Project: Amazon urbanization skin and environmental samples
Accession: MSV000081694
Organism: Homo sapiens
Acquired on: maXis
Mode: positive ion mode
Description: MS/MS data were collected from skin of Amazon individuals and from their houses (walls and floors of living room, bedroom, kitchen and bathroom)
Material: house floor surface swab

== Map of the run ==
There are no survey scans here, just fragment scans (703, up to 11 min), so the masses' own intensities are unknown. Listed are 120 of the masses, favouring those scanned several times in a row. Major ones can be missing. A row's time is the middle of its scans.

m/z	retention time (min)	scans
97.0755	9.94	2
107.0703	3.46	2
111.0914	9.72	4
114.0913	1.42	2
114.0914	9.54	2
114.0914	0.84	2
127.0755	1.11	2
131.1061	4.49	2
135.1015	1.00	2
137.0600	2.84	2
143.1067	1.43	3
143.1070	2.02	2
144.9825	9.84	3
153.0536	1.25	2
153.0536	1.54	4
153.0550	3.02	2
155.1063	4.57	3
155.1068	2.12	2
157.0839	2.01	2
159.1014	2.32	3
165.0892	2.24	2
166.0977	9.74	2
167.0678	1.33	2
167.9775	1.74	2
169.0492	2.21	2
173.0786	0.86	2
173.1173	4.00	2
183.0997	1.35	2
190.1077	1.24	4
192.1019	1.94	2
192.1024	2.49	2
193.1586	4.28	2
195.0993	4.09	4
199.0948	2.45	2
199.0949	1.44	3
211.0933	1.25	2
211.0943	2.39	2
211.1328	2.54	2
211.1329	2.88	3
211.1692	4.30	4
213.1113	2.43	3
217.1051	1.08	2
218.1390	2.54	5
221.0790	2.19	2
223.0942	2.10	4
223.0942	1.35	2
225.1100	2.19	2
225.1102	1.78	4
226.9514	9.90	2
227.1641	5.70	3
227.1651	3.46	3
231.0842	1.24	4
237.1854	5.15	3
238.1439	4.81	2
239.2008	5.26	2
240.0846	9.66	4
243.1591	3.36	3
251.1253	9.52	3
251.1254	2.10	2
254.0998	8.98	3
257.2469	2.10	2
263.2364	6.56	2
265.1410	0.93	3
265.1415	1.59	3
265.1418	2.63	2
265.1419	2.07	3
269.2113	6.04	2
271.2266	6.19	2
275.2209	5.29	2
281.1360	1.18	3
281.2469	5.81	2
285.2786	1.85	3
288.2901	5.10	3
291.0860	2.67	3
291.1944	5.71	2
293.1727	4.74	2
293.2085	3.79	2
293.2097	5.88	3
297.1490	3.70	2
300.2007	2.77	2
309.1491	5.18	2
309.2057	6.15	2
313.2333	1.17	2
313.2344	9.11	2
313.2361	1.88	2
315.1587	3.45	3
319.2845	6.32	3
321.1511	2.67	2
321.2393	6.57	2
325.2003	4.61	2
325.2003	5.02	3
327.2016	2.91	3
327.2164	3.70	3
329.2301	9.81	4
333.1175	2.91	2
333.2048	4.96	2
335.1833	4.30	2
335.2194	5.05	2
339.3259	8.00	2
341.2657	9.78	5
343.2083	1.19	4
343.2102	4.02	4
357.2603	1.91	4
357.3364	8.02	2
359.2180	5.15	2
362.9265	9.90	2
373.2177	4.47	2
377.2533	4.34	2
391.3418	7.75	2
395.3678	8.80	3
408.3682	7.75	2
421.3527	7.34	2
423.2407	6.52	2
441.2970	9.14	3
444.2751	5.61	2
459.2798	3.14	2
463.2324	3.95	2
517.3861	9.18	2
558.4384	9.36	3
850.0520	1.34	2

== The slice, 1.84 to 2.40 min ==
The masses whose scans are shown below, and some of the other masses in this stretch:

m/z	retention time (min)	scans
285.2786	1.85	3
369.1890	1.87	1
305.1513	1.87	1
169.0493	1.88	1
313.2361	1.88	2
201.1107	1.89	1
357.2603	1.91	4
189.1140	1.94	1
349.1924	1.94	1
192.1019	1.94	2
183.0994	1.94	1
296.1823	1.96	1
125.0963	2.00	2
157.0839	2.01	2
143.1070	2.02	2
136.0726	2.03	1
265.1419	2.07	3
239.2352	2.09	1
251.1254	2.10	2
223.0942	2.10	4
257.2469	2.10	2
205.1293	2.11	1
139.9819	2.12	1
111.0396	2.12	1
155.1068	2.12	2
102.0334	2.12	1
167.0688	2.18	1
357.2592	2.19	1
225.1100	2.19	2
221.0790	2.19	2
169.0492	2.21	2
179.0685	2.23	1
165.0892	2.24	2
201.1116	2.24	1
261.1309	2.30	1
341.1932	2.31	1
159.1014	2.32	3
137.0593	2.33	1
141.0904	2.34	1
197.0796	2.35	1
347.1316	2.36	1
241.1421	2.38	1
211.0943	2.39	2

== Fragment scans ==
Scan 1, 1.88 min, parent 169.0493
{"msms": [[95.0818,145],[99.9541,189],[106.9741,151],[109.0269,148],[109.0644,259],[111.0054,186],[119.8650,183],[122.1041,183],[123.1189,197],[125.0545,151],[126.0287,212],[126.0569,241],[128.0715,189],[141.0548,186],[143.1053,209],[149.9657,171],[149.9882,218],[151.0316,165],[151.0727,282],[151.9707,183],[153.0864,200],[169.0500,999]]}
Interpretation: Ion formula C8H9O4+; adduct and structure open. This scan alone may not settle the call. Some main peaks are unassigned, so the spectrum may be mixed.

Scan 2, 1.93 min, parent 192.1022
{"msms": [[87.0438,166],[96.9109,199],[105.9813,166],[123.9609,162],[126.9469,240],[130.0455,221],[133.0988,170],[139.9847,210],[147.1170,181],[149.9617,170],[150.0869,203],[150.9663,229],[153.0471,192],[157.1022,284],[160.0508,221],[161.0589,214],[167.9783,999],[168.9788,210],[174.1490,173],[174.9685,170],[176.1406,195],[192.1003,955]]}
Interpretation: Losses from the precursor: CH5N to 161.0589. Low-mass fragments fit 87.0438 C4H7O2+. No formula scored well. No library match.

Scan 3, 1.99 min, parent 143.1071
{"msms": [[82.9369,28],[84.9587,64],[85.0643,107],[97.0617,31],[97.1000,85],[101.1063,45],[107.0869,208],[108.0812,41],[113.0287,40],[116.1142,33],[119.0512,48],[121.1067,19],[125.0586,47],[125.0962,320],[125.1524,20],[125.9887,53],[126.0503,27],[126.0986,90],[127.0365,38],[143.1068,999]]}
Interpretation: Ion formula C8H15O2+; adduct and structure open. This scan alone may not settle the call.

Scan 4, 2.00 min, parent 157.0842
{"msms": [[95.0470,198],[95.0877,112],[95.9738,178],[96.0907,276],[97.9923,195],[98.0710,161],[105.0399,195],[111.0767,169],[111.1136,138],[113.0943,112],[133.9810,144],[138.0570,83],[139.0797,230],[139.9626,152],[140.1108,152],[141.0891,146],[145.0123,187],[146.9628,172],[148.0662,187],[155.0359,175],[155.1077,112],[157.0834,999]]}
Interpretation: Best ion formula, uncertain: C6H14NaO3+. Another ion of the same compound would help confirm this.

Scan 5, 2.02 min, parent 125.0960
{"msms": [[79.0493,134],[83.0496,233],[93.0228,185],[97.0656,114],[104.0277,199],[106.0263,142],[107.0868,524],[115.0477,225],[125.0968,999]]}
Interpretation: C8H13O+; most likely C8H12O as [M+H]+. No structure assigned.

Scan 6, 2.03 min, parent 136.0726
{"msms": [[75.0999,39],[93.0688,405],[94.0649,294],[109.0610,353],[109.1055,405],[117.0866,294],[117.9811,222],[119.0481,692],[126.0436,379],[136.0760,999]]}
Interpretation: Losses from the precursor: HCN to 109.0610. Low-mass fragments fit 94.0649 C6H8N+. No formula scored well. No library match.

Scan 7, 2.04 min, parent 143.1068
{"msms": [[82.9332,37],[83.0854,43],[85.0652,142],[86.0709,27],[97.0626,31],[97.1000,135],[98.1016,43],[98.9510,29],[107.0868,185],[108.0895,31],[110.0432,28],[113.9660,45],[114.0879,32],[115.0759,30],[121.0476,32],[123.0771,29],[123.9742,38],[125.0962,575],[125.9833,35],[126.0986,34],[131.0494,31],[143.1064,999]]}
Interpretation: Ion formula C8H15O2+; adduct and structure open. This scan alone may not settle the call. Confidence 0.98.
Chance of each structure for C8H14O2 [M+H]+: CCCC1CCCC(=O)O1 16%; 4,6-dimethyloxepan-2-one, CC1COC(=O)CC(C)C1 9%; 6,7-dimethyloxepan-2-one, CC1CCCC(=O)OC1C 6%; gamma-Octanolactone, CCCCC1CCC(=O)O1 5%; other 64%
Peak formulas, by exact mass: 83.0854 C6H11+ (loss of C2H4O2); 85.0652 C5H9O+ (loss of C3H6O); 97.1000 C7H13+ (loss of CH2O2); 115.0759 C6H11O2+ (loss of C2H4); 125.0962 C8H13O+ (loss of H2O); 143.1064 C8H15O2+ (precursor)

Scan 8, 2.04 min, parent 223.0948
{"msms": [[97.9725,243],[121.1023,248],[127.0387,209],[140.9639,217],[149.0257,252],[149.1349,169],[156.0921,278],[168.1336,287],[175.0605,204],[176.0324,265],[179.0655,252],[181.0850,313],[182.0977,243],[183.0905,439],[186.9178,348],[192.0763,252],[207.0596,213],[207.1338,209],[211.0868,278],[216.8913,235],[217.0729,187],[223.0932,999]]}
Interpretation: Best ion formula, uncertain: C10H16NaO4+. This scan alone may not settle the call. Some main peaks are unassigned, so the spectrum may be mixed.

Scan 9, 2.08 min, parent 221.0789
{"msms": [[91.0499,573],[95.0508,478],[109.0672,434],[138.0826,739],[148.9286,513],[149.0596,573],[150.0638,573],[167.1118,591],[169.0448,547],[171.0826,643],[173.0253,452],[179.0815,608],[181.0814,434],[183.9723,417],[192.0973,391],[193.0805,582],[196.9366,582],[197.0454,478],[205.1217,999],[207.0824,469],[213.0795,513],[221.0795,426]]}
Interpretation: Best ion formula, uncertain: C10H14NaO4+. Another ion of the same compound would help confirm this. Some main peaks are unassigned, so the spectrum may be mixed.

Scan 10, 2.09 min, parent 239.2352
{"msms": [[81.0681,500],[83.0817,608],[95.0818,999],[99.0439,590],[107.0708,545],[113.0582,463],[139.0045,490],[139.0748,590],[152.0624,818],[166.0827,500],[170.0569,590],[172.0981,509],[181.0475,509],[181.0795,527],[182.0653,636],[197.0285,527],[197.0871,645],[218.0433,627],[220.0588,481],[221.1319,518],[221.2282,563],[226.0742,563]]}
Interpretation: Best ion formula, uncertain: C16H31O+. This scan alone may not settle the call. Some main peaks are unassigned, so the spectrum may be mixed.

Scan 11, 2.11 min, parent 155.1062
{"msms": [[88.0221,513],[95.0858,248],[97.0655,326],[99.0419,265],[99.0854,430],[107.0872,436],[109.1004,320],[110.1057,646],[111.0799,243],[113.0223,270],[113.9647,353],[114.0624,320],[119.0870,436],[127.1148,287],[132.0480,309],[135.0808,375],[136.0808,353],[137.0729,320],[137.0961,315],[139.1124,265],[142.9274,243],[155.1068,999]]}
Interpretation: Ion formula C9H15O2+; adduct and structure open.

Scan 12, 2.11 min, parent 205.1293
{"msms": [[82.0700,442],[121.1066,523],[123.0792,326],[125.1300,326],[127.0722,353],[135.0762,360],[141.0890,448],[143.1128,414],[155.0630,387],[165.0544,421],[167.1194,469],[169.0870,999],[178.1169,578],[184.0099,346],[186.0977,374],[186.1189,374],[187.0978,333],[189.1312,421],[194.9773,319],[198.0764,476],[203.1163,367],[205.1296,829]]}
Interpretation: No formula scored well. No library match.

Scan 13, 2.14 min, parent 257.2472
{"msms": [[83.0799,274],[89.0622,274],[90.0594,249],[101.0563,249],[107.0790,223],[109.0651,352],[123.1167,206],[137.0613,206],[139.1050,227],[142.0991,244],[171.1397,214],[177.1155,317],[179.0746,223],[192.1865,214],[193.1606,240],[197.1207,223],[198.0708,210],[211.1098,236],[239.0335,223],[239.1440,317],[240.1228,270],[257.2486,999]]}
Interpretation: Best ion formula, uncertain: C16H33O2+. Some main peaks are unassigned, so the spectrum may be mixed.

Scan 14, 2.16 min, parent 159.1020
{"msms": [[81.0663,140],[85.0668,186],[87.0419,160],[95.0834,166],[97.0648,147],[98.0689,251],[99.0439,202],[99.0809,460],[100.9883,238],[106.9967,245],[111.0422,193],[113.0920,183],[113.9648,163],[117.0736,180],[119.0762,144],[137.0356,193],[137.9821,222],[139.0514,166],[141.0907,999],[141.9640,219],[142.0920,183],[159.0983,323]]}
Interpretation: Ion formula C8H15O3+; adduct and structure open. Some main peaks are unassigned, so the spectrum may be mixed.

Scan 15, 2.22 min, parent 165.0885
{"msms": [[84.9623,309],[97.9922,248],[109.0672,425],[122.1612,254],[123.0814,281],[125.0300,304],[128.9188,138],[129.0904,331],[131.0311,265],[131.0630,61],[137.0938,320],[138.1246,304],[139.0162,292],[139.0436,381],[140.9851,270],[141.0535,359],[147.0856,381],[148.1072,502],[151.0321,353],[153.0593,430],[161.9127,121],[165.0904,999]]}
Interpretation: Losses from the precursor: CO to 137.0938. No formula scored well. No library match.

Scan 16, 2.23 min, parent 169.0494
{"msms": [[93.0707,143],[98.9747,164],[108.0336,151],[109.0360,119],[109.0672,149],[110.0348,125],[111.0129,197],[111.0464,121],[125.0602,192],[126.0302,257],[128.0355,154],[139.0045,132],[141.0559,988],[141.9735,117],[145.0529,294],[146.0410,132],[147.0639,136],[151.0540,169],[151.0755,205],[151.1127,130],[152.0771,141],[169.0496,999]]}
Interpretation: Ion formula C8H9O4+; adduct and structure open.

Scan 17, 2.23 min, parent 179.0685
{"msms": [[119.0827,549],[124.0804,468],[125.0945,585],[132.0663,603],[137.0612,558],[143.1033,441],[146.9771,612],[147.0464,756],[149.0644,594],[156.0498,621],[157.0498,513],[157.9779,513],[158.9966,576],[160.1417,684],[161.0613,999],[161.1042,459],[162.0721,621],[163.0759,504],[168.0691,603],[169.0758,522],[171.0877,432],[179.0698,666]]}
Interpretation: Low-mass fragments fit 132.0663 C5H10NO3+. No formula scored well. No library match.

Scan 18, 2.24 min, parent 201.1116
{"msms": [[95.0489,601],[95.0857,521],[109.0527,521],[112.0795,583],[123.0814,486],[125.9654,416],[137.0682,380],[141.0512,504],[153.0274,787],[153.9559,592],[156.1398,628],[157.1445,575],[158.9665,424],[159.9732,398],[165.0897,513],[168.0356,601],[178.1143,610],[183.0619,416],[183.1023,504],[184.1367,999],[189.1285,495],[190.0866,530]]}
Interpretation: Best ion formula, uncertain: C10H17O4+. Some main peaks are unassigned, so the spectrum may be mixed.

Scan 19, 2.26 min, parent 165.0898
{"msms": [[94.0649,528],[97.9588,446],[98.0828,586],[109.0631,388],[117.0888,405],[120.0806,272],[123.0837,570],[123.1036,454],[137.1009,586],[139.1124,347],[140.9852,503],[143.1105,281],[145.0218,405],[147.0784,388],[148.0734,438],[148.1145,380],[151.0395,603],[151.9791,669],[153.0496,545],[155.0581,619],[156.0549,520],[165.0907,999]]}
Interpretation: Losses from the precursor: H2O to 147.0784. Low-mass fragments fit 120.0806 C8H10N+, 94.0649 C6H8N+. Often a marker: 120.0806 (phenylalanine immonium); isomers are possible. No formula scored well. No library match.

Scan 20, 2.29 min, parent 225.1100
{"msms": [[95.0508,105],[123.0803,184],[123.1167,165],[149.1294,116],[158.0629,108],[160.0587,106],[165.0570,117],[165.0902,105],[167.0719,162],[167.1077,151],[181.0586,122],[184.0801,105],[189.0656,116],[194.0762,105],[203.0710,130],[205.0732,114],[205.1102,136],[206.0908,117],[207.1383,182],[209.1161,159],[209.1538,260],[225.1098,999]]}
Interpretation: Best ion formula, uncertain: C10H18NaO4+. The call may need more than this one scan.

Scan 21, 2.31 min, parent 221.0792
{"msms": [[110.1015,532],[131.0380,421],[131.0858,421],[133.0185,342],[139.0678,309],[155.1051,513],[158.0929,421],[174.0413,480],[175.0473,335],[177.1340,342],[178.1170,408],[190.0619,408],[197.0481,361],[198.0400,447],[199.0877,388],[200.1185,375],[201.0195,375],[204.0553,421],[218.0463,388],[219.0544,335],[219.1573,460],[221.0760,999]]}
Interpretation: Low-mass fragments fit 131.0858 C10H11+. No formula scored well. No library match.

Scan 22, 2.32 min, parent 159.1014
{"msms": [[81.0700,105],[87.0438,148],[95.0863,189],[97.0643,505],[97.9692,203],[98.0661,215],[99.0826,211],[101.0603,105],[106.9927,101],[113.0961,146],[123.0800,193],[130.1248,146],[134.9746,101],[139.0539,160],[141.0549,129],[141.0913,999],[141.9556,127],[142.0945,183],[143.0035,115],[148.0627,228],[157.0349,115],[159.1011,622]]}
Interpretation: C8H15O3+; most likely C8H14O3 as [M+H]+. No structure assigned. Confidence 0.76.
Peak formulas, by exact mass: 81.0700 C6H9+ (loss of C2H6O3); 87.0438 C4H7O2+ (loss of C4H8O); 95.0863 C7H11+ (loss of CH2O2 + H2O); 97.0643 C6H9O+ (loss of C2H6O2); 101.0603 C5H9O2+ (loss of C3H6O); 113.0961 C7H13O+ (loss of CH2O2); 123.0800 C8H11O+ (loss of 2 H2O); 141.0913 C8H13O2+ (loss of H2O); 159.1011 C8H15O3+ (precursor)

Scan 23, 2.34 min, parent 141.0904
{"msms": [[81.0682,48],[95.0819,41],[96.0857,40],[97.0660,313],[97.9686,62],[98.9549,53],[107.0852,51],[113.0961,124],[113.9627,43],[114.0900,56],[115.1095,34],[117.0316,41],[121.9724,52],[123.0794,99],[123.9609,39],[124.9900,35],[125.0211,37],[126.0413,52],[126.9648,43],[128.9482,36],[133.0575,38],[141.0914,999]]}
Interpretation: Appears at about the same time as scan 22, and together they fit one molecule, C8H14O3, as [M+H]+ there and [M+H-H2O]+ here. So this ion is probably C8H13O2+.

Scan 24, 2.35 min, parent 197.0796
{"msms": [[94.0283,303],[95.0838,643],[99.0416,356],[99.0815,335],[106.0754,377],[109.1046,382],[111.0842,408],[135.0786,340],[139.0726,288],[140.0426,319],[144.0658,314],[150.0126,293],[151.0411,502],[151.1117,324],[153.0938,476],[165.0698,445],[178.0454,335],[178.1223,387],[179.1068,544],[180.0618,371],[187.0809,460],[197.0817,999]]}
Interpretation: Best ion formula, uncertain: C10H13O4+. This scan alone may not settle the call. Some main peaks are unassigned, so the spectrum may be mixed.

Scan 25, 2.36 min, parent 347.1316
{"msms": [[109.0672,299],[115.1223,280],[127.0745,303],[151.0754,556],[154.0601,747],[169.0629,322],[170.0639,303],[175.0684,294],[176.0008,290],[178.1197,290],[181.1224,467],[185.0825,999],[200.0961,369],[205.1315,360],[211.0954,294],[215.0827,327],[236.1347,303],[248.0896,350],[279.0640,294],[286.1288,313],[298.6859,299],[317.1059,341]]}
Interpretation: Best ion formula, uncertain: C15H23O9+. This scan alone may not settle the call. Some main peaks are unassigned, so the spectrum may be mixed.

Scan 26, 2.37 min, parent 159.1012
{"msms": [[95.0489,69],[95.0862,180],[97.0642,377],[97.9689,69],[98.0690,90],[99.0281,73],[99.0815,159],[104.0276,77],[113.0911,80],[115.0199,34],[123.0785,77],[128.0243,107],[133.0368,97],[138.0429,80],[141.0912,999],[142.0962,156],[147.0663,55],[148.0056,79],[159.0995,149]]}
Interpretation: C8H15O3+; most likely C8H14O3 as [M+H]+. No structure assigned. This scan alone may not settle the call. Confidence 0.71.
Peak formulas, by exact mass: 95.0489 C6H7O+; 95.0862 C7H11+ (loss of CH2O2 + H2O); 97.0642 C6H9O+ (loss of C2H6O2); 99.0815 C6H11O+ (loss of C2H4O2); 141.0912 C8H13O2+ (loss of H2O)

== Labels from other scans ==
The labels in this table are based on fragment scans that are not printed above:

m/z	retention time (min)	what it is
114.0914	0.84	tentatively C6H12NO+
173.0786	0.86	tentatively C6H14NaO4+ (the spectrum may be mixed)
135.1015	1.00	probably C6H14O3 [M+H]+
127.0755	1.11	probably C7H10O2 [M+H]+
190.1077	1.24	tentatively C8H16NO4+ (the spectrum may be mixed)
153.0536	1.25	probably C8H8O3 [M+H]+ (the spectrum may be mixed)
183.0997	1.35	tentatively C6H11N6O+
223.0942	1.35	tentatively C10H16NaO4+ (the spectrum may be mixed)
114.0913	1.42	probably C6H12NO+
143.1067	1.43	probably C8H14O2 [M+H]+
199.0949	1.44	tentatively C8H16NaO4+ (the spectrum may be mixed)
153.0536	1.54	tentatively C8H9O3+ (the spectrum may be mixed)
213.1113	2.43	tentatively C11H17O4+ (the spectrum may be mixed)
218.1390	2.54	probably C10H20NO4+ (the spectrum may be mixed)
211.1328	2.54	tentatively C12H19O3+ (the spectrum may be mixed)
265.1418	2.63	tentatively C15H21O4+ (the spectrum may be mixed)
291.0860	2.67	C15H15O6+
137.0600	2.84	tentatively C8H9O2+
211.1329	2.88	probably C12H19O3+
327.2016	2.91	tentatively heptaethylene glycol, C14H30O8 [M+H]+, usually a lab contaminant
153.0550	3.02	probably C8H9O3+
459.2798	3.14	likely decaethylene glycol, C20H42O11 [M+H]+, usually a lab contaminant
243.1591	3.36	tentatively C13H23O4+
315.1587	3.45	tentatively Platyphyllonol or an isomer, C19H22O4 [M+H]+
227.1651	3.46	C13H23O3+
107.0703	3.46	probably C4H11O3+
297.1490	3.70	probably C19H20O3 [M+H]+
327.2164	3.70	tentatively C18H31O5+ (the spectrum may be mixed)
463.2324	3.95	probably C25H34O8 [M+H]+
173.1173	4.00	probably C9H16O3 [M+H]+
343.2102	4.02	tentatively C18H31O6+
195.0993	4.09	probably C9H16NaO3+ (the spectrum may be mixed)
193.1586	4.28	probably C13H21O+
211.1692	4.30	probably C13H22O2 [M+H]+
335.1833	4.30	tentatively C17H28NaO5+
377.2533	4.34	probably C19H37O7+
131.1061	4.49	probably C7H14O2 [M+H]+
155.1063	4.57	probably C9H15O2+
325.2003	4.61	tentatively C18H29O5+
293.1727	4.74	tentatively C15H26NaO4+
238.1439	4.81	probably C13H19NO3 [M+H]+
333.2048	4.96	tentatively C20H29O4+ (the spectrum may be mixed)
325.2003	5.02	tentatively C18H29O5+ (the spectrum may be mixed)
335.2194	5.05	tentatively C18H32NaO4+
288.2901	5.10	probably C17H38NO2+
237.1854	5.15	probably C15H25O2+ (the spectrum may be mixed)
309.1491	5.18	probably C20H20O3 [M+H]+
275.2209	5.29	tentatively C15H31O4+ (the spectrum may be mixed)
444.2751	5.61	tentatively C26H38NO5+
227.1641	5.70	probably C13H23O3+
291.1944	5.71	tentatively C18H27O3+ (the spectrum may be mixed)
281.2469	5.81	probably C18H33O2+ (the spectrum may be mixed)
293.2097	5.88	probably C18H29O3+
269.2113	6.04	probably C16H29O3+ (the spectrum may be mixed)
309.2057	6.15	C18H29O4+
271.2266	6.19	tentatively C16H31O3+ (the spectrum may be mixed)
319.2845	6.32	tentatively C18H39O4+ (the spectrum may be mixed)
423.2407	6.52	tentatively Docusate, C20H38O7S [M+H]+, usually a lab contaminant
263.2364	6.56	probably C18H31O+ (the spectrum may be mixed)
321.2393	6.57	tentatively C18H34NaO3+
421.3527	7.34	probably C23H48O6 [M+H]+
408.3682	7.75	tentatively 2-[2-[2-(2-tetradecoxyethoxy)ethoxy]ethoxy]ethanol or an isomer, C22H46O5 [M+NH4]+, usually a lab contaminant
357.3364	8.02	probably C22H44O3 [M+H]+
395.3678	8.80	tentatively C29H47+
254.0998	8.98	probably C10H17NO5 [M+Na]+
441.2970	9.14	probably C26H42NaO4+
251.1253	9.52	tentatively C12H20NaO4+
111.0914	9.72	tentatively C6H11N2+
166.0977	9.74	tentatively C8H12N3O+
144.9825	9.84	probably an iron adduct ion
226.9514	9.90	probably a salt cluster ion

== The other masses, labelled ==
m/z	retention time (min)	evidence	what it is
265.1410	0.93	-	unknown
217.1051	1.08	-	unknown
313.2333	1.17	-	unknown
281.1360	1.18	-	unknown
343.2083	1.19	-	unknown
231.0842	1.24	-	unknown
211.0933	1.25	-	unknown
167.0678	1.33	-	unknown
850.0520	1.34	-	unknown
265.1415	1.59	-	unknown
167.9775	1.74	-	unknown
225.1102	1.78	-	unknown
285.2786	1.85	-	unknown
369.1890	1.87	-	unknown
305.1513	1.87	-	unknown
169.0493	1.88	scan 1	probably C8H9O4+ (the spectrum may be mixed)
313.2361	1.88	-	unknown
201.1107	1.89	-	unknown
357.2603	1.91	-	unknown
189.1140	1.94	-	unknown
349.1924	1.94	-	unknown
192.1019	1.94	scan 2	unknown
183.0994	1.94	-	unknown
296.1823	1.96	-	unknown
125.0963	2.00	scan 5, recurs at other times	probably C8H12O [M+H]+ (perhaps background, or a peak's tail)
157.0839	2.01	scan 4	tentatively C6H14NaO3+
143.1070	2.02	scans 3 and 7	probably C8H15O2+
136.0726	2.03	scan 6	unknown
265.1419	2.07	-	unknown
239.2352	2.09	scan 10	tentatively C16H31O+ (the spectrum may be mixed)
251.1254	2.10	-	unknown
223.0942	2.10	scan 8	tentatively C10H16NaO4+ (the spectrum may be mixed)
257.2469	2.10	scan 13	tentatively C16H33O2+ (the spectrum may be mixed)
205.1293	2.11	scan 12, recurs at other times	unknown (perhaps background, or a peak's tail)
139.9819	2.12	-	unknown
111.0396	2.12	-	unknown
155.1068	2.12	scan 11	probably C9H15O2+
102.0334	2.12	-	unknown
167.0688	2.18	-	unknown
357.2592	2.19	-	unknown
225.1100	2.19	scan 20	tentatively C10H18NaO4+
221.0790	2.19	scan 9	tentatively C10H14NaO4+ (the spectrum may be mixed)
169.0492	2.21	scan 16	probably C8H9O4+
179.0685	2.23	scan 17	unknown
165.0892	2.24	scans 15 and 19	unknown
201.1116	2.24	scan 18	tentatively C10H17O4+ (the spectrum may be mixed)
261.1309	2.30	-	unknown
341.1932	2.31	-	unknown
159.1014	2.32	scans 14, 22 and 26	probably C8H14O3 [M+H]+
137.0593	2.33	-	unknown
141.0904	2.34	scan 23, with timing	probably [M+H-H2O]+ of the molecule that gives 159.1014 (C8H14O3)
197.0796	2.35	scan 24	tentatively C10H13O4+ (the spectrum may be mixed)
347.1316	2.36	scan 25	tentatively C15H23O9+ (the spectrum may be mixed)
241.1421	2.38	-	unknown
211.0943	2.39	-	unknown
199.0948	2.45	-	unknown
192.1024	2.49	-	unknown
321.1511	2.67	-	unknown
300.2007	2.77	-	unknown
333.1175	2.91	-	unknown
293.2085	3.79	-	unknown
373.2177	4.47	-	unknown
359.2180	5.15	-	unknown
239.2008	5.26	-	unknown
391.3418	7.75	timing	probably [M+H]+ of the molecule that gives 408.3682 (C22H46O5), usually a lab contaminant
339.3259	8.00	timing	probably [M+H-H2O]+ of the molecule that gives 357.3364 (C22H44O3)
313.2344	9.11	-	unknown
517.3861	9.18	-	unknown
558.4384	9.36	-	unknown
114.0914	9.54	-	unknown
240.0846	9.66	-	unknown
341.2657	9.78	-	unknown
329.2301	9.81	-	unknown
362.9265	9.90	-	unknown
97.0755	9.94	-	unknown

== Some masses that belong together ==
- At 2.32 min, 2 masses probably come from one molecule, C8H14O3: 159.1014 [M+H]+ and 141.0904 [M+H-H2O]+.
- At 7.75 min, 2 masses probably come from one molecule, tentatively 2-[2-[2-(2-tetradecoxyethoxy)ethoxy]ethoxy]ethanol or an isomer (C22H46O5), usually a lab contaminant: 408.3682 [M+NH4]+ and 391.3418 [M+H]+.
- At 8.02 min, 2 masses probably come from one molecule, C22H44O3: 357.3364 [M+H]+ and 339.3259 [M+H-H2O]+.